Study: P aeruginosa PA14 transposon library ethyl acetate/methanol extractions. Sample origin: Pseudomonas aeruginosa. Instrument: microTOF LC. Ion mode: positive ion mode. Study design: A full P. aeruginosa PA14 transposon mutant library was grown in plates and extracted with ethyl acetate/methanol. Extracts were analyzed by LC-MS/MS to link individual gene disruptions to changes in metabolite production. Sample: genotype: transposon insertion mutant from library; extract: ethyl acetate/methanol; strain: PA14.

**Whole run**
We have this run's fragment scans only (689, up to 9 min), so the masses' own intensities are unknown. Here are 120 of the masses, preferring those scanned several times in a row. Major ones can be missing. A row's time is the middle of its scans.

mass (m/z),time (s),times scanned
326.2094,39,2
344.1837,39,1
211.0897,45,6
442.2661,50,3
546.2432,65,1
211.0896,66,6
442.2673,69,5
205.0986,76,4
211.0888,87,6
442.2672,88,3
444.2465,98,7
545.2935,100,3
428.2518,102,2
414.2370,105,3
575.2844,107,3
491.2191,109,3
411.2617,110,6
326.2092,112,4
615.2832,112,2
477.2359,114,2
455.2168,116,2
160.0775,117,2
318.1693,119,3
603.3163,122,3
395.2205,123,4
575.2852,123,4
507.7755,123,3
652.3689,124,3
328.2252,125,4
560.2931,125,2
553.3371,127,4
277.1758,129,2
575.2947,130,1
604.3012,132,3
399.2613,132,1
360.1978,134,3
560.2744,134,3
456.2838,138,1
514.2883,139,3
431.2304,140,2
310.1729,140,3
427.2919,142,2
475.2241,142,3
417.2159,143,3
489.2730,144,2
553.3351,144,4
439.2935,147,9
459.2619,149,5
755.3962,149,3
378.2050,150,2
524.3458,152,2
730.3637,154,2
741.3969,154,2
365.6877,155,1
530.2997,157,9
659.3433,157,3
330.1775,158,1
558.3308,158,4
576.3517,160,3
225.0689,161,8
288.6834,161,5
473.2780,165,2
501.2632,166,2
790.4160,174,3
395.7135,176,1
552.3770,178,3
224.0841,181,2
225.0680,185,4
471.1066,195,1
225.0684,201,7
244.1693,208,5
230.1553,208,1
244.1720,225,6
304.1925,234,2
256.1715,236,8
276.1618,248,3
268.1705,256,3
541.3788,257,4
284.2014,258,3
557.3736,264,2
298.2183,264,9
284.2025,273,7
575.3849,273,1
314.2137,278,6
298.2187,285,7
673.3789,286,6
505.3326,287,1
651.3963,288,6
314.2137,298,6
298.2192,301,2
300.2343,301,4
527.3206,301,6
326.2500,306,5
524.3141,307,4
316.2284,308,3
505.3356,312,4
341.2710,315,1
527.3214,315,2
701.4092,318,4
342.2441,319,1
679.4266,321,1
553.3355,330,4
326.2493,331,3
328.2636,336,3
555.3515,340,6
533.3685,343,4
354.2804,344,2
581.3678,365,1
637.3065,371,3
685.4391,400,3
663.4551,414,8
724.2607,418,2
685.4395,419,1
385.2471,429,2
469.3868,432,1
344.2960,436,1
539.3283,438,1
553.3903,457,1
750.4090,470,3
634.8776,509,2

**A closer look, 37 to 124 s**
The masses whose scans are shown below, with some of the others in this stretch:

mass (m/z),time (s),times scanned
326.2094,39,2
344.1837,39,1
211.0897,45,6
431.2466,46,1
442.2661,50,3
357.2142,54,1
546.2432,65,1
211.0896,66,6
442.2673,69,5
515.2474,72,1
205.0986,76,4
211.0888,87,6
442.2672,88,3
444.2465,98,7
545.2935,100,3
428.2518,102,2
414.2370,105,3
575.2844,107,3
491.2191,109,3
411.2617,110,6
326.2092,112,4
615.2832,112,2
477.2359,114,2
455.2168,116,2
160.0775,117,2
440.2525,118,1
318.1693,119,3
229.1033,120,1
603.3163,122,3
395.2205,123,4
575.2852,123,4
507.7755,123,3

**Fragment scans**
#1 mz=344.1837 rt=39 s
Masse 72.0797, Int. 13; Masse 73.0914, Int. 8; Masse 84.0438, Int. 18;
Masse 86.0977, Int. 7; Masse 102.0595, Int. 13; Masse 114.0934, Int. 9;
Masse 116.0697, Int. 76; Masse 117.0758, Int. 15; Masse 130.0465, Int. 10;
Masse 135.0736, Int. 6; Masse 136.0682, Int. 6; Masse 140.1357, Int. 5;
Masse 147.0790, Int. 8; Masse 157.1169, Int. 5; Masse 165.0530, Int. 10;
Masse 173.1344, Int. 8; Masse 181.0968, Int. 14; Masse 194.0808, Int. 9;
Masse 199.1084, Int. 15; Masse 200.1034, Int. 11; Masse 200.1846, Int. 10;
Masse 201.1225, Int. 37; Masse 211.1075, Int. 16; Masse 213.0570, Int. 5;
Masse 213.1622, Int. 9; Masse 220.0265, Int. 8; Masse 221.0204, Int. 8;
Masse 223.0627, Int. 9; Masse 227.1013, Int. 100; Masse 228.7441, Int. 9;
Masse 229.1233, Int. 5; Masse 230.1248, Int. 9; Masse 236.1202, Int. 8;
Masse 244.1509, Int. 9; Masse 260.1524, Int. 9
Ion formula probably C15H26N3O6+. Confidence 0.55.
Ranked candidates for C15H25N3O6 [M+H]+:
22% Glu-Val-Pro, CC(C)C(NC(=O)C(N)CCC(=O)O)C(=O)N1CCCC1C(=O)O
11% Val-Glu-Pro, CC(C)C(N)C(=O)NC(CCC(=O)O)C(=O)N1CCCC1C(=O)O
67% other
Assigned peaks:
m/z 227.1013 C10H15N2O4+
m/z 213.1622 C11H21N2O2+
m/z 211.1075 C10H15N2O3+
m/z 201.1225 C9H17N2O3+
m/z 200.1034 C8H14N3O3+
m/z 199.1084 C9H15N2O3+
m/z 194.0808 C10H12NO3+
m/z 181.0968 C9H13N2O2+
m/z 173.1344 C13H17+
m/z 116.0697 C5H10NO2+
m/z 86.0977 C5H12N+
m/z 84.0438 C4H6NO+
m/z 72.0797 C4H10N+

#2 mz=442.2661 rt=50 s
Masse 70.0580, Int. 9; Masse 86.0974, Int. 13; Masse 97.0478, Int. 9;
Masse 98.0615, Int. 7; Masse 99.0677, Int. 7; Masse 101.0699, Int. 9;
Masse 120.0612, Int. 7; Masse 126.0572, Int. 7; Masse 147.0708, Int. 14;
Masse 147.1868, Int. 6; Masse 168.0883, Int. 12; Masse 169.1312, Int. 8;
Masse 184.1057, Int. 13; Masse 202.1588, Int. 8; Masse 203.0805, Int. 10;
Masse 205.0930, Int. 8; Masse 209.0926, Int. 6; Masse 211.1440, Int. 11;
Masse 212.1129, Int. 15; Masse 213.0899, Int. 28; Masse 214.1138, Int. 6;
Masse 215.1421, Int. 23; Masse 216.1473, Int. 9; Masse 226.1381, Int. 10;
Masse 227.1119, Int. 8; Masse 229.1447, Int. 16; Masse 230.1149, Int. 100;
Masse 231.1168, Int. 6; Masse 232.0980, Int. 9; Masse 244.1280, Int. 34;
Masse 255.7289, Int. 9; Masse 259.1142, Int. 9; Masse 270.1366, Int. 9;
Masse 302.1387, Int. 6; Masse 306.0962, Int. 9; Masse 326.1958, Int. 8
C20H36N5O6+; most likely C20H35N5O6 as [M+H]+. No structure assigned. A better scan would help confirm this. Confidence 0.79.
Assigned peaks:
m/z 302.1387 C17H20NO4+
m/z 270.1366 C13H20NO5+
m/z 232.0980 C13H14NO3+
m/z 227.1119 C9H15N4O3+
m/z 226.1381 C7H20N3O5+
m/z 215.1421 C15H19O+
m/z 213.0899 C14H13O2+
m/z 211.1440 C11H19N2O2+
m/z 209.0926 C10H13N2O3+
m/z 205.0930 C6H13N4O4+
m/z 203.0805 C11H11N2O2+
m/z 202.1588 C14H20N+
m/z 101.0699 C4H9N2O+
m/z 98.0615 C5H8NO+
m/z 86.0974 C5H12N+

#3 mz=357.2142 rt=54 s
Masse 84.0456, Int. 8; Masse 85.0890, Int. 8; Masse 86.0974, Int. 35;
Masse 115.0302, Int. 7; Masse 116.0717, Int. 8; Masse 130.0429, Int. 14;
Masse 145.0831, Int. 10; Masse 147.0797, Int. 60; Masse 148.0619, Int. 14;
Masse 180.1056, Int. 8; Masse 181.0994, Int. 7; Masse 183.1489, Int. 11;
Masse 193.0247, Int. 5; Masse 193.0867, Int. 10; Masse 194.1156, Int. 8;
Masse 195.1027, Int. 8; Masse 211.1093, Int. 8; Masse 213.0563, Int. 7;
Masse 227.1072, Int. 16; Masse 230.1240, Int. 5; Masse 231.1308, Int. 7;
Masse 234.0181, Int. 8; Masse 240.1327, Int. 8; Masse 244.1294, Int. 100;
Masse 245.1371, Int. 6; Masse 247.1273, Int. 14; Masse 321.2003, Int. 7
Ion formula probably C16H29N4O5+. Confidence 0.58.
Ranked candidates for C16H28N4O5 [M+H]+:
15% Ile-Pro-Gln, CCC(C)C(N)C(=O)N1CCCC1C(=O)NC(CCC(N)=O)C(=O)O
5% Leu-Gln-Pro, CC(C)CC(N)C(=O)NC(CCC(N)=O)C(=O)N1CCCC1C(=O)O
4% Leu-Pro-Gln, CC(C)CC(N)C(=O)N1CCCC1C(=O)NC(CCC(N)=O)C(=O)O
4% Ile-Gln-Pro, CCC(C)C(N)C(=O)NC(CCC(N)=O)C(=O)N1CCCC1C(=O)O
72% other
Assigned peaks:
m/z 247.1273 C10H19N2O5+
m/z 244.1294 C10H18N3O4+
m/z 240.1327 C11H18N3O3+
m/z 195.1027 C11H15O3+
m/z 193.0867 C11H13O3+
m/z 193.0247 C8H5N2O4+
m/z 183.1489 C10H19N2O+
m/z 181.0994 C14H13+
m/z 148.0619 C5H10NO4+
m/z 147.0797 C10H11O+
m/z 116.0717 C5H10NO2+
m/z 86.0974 C5H12N+
m/z 84.0456 C4H6NO+

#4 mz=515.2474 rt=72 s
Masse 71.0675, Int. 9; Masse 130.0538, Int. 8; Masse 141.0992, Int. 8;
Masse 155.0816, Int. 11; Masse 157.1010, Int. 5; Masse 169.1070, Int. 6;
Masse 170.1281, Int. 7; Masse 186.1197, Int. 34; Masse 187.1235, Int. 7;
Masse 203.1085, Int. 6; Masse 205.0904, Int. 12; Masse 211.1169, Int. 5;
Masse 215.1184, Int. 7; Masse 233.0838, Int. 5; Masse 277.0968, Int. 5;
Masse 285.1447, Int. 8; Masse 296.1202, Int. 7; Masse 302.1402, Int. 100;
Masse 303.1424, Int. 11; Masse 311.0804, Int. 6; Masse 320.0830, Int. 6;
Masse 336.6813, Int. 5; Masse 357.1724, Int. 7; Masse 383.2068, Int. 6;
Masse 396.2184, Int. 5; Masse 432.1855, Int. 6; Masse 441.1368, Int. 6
C21H35N6O9+; most likely C21H34N6O9 as [M+H]+. No structure assigned. Confidence 0.89. Class: Carboxylic acids and derivatives. A better scan would help confirm this.
Ranked candidates for C21H34N6O9 [M+H]+:
17% CC(C)C(NC(=O)C(N)CC(N)=O)C(=O)N1CCCC1C(=O)NCC(=O)NC(CCC(=O)O)C(=O)O (in silico)
83% other
Assigned peaks:
m/z 432.1855 C20H26N5O6+
m/z 357.1724 C10H25N6O8+
m/z 320.0830 C9H14N5O8+
m/z 311.0804 C8H15N4O9+
m/z 302.1402 C17H20NO4+
m/z 296.1202 C8H18N5O7+
m/z 285.1447 C13H21N2O5+
m/z 215.1184 C13H15N2O+
m/z 203.1085 C13H15O2+
m/z 170.1281 C8H16N3O+
m/z 169.1070 C7H13N4O+
m/z 157.1010 C12H13+
m/z 155.0816 C7H11N2O2+

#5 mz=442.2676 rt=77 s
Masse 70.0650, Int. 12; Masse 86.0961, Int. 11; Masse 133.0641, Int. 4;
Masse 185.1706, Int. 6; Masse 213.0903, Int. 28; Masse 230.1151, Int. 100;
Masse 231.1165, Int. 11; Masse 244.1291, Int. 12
C20H36N5O6+; most likely C20H35N5O6 as [M+H]+. No structure assigned. Confidence 0.83.
Ranked candidates for C20H35N5O6 [M+H]+:
6% CCC(C)C(N)C(=O)NC(C(=O)N1CCCC1C(=O)NC(CC(N)=O)C(=O)O)C(C)C (in silico)
4% CC(C)CC(N)C(=O)NC(C(=O)N1CCCC1C(=O)NC(CC(N)=O)C(=O)O)C(C)C (in silico)
90% other
Assigned peaks:
m/z 244.1291 C10H18N3O4+
m/z 213.0903 C14H13O2+
m/z 133.0641 C9H9O+
m/z 86.0961 C5H12N+
m/z 70.0650 C4H8N+

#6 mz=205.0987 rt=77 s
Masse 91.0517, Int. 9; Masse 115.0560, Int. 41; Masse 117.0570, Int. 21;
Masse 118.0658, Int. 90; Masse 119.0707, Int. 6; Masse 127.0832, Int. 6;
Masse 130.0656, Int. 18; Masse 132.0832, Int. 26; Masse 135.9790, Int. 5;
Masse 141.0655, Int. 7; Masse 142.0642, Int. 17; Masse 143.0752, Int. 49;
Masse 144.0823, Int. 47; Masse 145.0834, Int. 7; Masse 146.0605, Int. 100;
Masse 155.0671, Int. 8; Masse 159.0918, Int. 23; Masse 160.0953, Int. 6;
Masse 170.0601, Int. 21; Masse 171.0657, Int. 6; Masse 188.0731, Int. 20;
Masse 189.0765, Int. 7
[M+H]+ of C11H12N2O2, probably Tryptophan, NC(Cc1c[nH]c2ccccc12)C(=O)O. Confidence 0.71. Class: Indoles and derivatives.
Ranked candidates for C11H12N2O2 [M+H]+:
71% Tryptophan, NC(Cc1c[nH]c2ccccc12)C(=O)O
29% other
Assigned peaks:
m/z 170.0601 C11H8NO+
m/z 159.0918 C10H11N2+ tryptophan immonium
m/z 146.0605 C9H8NO+
m/z 144.0823 C10H10N+
m/z 142.0642 C10H8N+
m/z 141.0655 C6H9N2O2+
m/z 130.0656 C9H8N+ indolylmethyl (quinolinium)
m/z 118.0658 C8H8N+ (*c1c[nH]c2ccccc12)
m/z 115.0560 C9H7+
m/z 91.0517 C2H7N2O2+

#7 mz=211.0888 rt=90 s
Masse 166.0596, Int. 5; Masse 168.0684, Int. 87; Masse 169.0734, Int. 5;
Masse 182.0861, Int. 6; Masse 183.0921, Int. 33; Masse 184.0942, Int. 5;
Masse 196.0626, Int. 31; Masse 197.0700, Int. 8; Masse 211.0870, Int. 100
[M+H]+ of C13H10N2O, probably Pyocyanin, C[n+]1c2ccccc2nc2c([O-])cccc21. Confidence 0.88.
Ranked candidates for C13H10N2O [M+H]+:
88% Pyocyanin, C[n+]1c2ccccc2nc2c([O-])cccc21
12% other
Assigned peaks:
m/z 211.0870 C13H11N2O+ precursor
m/z 197.0700 C12H9N2O+
m/z 183.0921 C12H11N2+

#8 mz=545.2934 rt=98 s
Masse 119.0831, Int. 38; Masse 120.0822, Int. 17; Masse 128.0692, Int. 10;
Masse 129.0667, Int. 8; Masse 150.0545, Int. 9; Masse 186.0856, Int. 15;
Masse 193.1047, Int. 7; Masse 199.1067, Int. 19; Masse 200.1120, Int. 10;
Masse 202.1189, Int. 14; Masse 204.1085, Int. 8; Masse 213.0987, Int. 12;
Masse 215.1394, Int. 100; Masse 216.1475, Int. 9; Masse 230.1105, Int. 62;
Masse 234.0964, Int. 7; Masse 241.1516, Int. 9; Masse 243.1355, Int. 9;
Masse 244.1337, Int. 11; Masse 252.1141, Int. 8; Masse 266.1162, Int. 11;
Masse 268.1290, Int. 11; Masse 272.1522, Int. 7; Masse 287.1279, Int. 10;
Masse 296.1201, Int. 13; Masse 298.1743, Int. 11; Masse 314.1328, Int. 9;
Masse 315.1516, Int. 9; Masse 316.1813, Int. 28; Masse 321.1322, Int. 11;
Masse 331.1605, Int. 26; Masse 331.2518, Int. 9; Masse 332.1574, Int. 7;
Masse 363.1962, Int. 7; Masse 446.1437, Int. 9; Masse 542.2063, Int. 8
C23H41N6O9+; most likely C23H40N6O9 as [M+H]+. No structure assigned. Confidence 0.89. Class: Carboxylic acids and derivatives. A better scan would help confirm this.
Ranked candidates for C23H40N6O9 [M+H]+:
18% CC(C)C(NC(=O)C1CCCN1C(=O)C(NC(=O)C(CCC(N)=O)NC(=O)C(N)C(C)O)C(C)O)C(=O)O (in silico)
82% other
Assigned peaks:
m/z 363.1962 C13H27N6O6+
m/z 332.1574 C12H22N5O6+
m/z 331.2518 C19H31N4O+
m/z 316.1813 C9H26N5O7+
m/z 268.1290 C12H18N3O4+
m/z 252.1141 C15H14N3O+
m/z 244.1337 C15H18NO2+
m/z 241.1516 C7H21N4O5+
m/z 215.1394 C10H19N2O3+
m/z 204.1085 C6H14N5O3+
m/z 202.1189 C8H16N3O3+
m/z 200.1120 C7H14N5O2+
m/z 199.1067 C9H15N2O3+
m/z 150.0545 C8H8NO2+
m/z 129.0667 C5H9N2O2+
m/z 120.0822 C8H10N+
m/z 119.0831 C4H11N2O2+

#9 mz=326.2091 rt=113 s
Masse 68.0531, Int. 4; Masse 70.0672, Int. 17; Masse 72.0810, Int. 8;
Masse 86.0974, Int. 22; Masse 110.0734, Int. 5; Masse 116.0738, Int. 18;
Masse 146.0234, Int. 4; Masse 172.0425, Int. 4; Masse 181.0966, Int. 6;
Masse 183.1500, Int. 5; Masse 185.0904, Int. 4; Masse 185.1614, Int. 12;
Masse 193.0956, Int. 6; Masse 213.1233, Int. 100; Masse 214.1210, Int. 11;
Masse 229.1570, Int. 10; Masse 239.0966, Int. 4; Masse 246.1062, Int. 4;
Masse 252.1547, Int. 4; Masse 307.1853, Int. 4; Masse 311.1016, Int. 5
Ion formula probably C16H28N3O4+. Confidence 0.58.
Ranked candidates for C16H27N3O4 [M+H]+:
32% Ile-Pro-Pro, CCC(C)C(N)C(=O)N1CCCC1C(=O)N1CCCC1C(=O)O
18% Leu-Pro-Pro, CC(C)CC(N)C(=O)N1CCCC1C(=O)N1CCCC1C(=O)O
50% other
Assigned peaks:
m/z 213.1233 C10H17N2O3+
m/z 193.0956 C10H13N2O2+
m/z 185.0904 C8H13N2O3+
m/z 183.1500 C10H19N2O+
m/z 181.0966 C9H13N2O2+
m/z 86.0974 C5H12N+
m/z 72.0810 C4H10N+

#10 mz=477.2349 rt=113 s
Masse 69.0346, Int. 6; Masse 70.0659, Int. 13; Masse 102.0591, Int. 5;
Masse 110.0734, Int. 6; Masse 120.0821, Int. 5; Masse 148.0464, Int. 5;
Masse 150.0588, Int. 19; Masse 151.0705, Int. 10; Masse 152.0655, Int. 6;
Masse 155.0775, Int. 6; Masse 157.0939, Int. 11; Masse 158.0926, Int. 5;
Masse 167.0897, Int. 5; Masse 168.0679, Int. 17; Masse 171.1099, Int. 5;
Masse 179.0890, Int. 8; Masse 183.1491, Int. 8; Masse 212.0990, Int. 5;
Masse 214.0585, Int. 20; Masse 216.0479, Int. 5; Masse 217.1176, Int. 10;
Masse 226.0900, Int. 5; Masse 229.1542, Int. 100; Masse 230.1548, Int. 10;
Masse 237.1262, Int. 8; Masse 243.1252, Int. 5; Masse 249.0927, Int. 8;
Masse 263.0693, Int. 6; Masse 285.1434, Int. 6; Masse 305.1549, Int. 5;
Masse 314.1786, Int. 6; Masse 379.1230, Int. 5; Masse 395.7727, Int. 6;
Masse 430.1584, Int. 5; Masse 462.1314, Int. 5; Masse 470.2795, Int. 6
Ion formula probably C20H37N4O7S+. A better scan would help confirm this. Confidence 0.67.
Assigned peaks:
m/z 263.0693 C9H15N2O5S+
m/z 229.1542 C11H21N2O3+
m/z 217.1176 C9H17N2O4+
m/z 183.1491 C10H19N2O+
m/z 179.0890 C11H15S+
m/z 168.0679 C5H14NO3S+
m/z 158.0926 C6H12N3O2+
m/z 151.0705 C4H11N2O4+
m/z 150.0588 C5H12NO2S+
m/z 120.0821 C8H10N+
m/z 70.0659 C4H8N+
m/z 69.0346 C4H5O+

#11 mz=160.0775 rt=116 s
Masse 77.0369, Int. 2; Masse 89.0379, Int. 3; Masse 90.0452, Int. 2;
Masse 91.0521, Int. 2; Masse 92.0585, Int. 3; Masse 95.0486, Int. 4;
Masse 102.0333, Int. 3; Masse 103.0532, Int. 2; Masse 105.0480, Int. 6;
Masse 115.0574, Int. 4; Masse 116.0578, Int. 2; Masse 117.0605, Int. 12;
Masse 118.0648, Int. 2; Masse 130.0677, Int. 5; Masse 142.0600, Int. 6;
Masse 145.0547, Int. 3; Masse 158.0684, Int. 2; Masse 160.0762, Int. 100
Ion formula probably C10H10NO+. A better scan would help confirm this.

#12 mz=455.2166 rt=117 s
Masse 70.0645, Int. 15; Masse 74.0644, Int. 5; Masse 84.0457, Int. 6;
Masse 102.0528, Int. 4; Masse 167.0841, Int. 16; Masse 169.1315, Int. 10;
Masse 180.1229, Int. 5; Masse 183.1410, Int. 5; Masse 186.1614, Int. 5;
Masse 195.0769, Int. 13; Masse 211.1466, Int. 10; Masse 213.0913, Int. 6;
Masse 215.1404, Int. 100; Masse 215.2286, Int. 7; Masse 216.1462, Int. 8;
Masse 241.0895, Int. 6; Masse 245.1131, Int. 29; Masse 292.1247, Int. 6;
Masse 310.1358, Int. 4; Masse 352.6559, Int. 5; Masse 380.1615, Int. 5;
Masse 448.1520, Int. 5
C20H31N4O8+; most likely C20H30N4O8 as [M+H]+. No structure assigned. Confidence 0.88. Class: Polypeptides. A better scan would help confirm this.
Ranked candidates for C20H30N4O8 [M+H]+:
18% CC(C)C(NC(=O)C1CCCN1C(=O)C(CCC(=O)O)NC(=O)C1CCC(=O)N1)C(=O)O (in silico)
82% other
Assigned peaks:
m/z 245.1131 C10H17N2O5+
m/z 241.0895 C8H17O8+
m/z 215.1404 C10H19N2O3+
m/z 213.0913 C14H13O2+
m/z 211.1466 C16H19+
m/z 195.0769 C9H11N2O3+
m/z 180.1229 C7H18NO4+
m/z 169.1315 C9H17N2O+
m/z 167.0841 C13H11+
m/z 84.0457 C4H6NO+
m/z 70.0645 C4H8N+

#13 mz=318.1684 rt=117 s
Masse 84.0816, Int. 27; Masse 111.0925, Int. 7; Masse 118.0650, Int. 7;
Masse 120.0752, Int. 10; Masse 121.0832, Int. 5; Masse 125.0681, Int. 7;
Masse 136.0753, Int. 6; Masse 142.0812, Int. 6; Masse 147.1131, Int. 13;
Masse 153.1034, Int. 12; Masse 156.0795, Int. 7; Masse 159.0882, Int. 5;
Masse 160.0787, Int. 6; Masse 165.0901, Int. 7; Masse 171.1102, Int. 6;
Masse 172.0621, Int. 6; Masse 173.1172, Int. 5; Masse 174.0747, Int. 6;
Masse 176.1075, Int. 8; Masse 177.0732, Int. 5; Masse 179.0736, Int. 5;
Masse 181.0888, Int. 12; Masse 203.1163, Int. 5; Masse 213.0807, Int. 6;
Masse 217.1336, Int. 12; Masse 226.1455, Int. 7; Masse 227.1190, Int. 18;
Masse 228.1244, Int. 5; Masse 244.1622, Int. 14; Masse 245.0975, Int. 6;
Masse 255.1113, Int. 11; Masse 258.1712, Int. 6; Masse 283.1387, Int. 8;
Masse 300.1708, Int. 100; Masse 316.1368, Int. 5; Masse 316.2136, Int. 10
Ion formula probably C18H24NO4+. A better scan would help confirm this. Some main peaks are unassigned, so the spectrum may be mixed.

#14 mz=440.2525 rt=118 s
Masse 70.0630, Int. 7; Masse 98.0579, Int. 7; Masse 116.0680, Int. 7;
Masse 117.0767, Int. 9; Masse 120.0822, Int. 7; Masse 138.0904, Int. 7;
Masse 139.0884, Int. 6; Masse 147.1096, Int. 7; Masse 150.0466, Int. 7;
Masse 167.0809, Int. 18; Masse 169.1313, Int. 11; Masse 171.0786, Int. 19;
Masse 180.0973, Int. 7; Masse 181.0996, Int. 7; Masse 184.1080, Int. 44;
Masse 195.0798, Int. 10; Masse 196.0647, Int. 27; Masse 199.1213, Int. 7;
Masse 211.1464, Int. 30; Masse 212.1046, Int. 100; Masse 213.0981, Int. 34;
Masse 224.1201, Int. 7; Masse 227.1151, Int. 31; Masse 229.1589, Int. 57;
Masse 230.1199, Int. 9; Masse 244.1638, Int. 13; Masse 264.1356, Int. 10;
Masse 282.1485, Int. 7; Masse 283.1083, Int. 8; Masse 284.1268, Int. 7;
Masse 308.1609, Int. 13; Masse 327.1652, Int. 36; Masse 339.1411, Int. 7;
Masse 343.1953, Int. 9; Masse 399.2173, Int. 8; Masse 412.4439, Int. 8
C20H34N5O6+; most likely C20H33N5O6 as [M+H]+. No structure assigned. A better scan would help confirm this. Confidence 0.87.
Ranked candidates for C20H33N5O6 [M+H]+:
5% CCC(C)C(N)C(=O)N1CCCC1C(=O)NC(CC(N)=O)C(=O)N1CCCC1C(=O)O (in silico)
5% CC(C)CC(N)C(=O)N1CCCC1C(=O)NC(CC(N)=O)C(=O)N1CCCC1C(=O)O (in silico)
90% other
Assigned peaks:
m/z 343.1953 C15H27N4O5+
m/z 327.1652 C14H23N4O5+
m/z 308.1609 C15H22N3O4+
m/z 282.1485 C18H20NO2+
m/z 244.1638 C11H22N3O3+
m/z 230.1199 C14H16NO2+
m/z 229.1589 C16H21O+
m/z 227.1151 C9H15N4O3+
m/z 224.1201 C14H14N3+
m/z 213.0981 C8H13N4O3+
m/z 195.0798 C14H11O+
m/z 184.1080 C8H14N3O2+
m/z 181.0996 C14H13+
m/z 180.0973 C5H14N3O4+
m/z 167.0809 C8H11N2O2+
m/z 139.0884 C7H11N2O+
m/z 138.0904 C8H12NO+
m/z 120.0822 C8H10N+

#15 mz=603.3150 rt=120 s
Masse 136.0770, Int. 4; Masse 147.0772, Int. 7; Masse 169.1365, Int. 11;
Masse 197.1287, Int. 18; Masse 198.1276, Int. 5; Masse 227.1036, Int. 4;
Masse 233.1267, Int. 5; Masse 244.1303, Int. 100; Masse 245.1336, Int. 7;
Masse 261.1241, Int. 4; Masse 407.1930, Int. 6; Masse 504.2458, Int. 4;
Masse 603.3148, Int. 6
[M+H]+ of C29H42N6O8; probably CC(C)C(N)C(=O)N1CCCC1C(=O)NC(Cc1ccc(O)cc1)C(=O)N1CCCC1C(=O)NC(CCC(N)=O)C(=O)O or a near isomer. Confidence 0.76. Class: Polypeptides.
Assigned peaks:
m/z 603.3148 C29H43N6O8+ precursor
m/z 504.2458 C24H34N5O7+
m/z 261.1241 C14H17N2O3+
m/z 198.1276 C14H16N+
m/z 197.1287 C10H17N2O2+
m/z 147.0772 C5H11N2O3+
m/z 136.0770 C8H10NO+

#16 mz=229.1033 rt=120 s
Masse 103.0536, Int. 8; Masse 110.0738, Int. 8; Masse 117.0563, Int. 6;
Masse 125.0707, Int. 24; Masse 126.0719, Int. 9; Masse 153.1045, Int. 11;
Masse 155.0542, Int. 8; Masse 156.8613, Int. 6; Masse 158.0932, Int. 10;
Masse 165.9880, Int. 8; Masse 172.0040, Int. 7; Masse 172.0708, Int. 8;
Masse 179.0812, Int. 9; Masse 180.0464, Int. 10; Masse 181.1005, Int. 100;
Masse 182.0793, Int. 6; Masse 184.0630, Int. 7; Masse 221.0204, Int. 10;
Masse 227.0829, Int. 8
Ion formula probably C10H17N2O2S+. A better scan would help confirm this.

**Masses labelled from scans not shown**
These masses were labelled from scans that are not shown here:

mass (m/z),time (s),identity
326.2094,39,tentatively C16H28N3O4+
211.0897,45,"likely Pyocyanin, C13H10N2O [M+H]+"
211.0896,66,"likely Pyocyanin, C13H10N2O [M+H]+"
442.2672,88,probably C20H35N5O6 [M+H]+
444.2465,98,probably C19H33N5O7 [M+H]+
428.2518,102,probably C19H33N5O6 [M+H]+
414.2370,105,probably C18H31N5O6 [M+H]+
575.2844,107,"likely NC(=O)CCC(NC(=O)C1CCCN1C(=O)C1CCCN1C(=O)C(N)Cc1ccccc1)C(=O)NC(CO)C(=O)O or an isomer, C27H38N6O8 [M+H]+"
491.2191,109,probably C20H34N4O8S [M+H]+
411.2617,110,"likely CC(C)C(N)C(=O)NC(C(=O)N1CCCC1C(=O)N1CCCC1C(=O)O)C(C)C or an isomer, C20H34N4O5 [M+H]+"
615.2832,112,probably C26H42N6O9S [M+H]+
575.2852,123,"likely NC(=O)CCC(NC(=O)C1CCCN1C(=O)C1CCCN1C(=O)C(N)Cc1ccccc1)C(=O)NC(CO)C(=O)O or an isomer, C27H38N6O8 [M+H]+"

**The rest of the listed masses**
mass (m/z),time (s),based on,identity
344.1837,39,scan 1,tentatively C15H26N3O6+
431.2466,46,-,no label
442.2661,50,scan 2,probably C20H35N5O6 [M+H]+
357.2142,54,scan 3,tentatively C16H29N4O5+
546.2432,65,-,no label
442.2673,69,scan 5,probably C20H35N5O6 [M+H]+
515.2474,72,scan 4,probably C21H34N6O9 [M+H]+
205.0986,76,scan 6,"likely Tryptophan, C11H12N2O2 [M+H]+"
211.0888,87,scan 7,"likely Pyocyanin, C13H10N2O [M+H]+"
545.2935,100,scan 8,probably C23H40N6O9 [M+H]+
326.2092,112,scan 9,tentatively C16H28N3O4+
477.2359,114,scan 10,tentatively C20H37N4O7S+
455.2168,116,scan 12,probably C20H30N4O8 [M+H]+
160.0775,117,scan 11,tentatively C10H10NO+
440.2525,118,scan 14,probably C20H33N5O6 [M+H]+
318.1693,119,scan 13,tentatively C18H24NO4+ (the spectrum may be mixed)
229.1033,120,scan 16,tentatively C10H17N2O2S+
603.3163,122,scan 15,"likely CC(C)C(N)C(=O)N1CCCC1C(=O)NC(Cc1ccc(O)cc1)C(=O)N1CCCC1C(=O)NC(CCC(N)=O)C(=O)O or an isomer, C29H42N6O8 [M+H]+"
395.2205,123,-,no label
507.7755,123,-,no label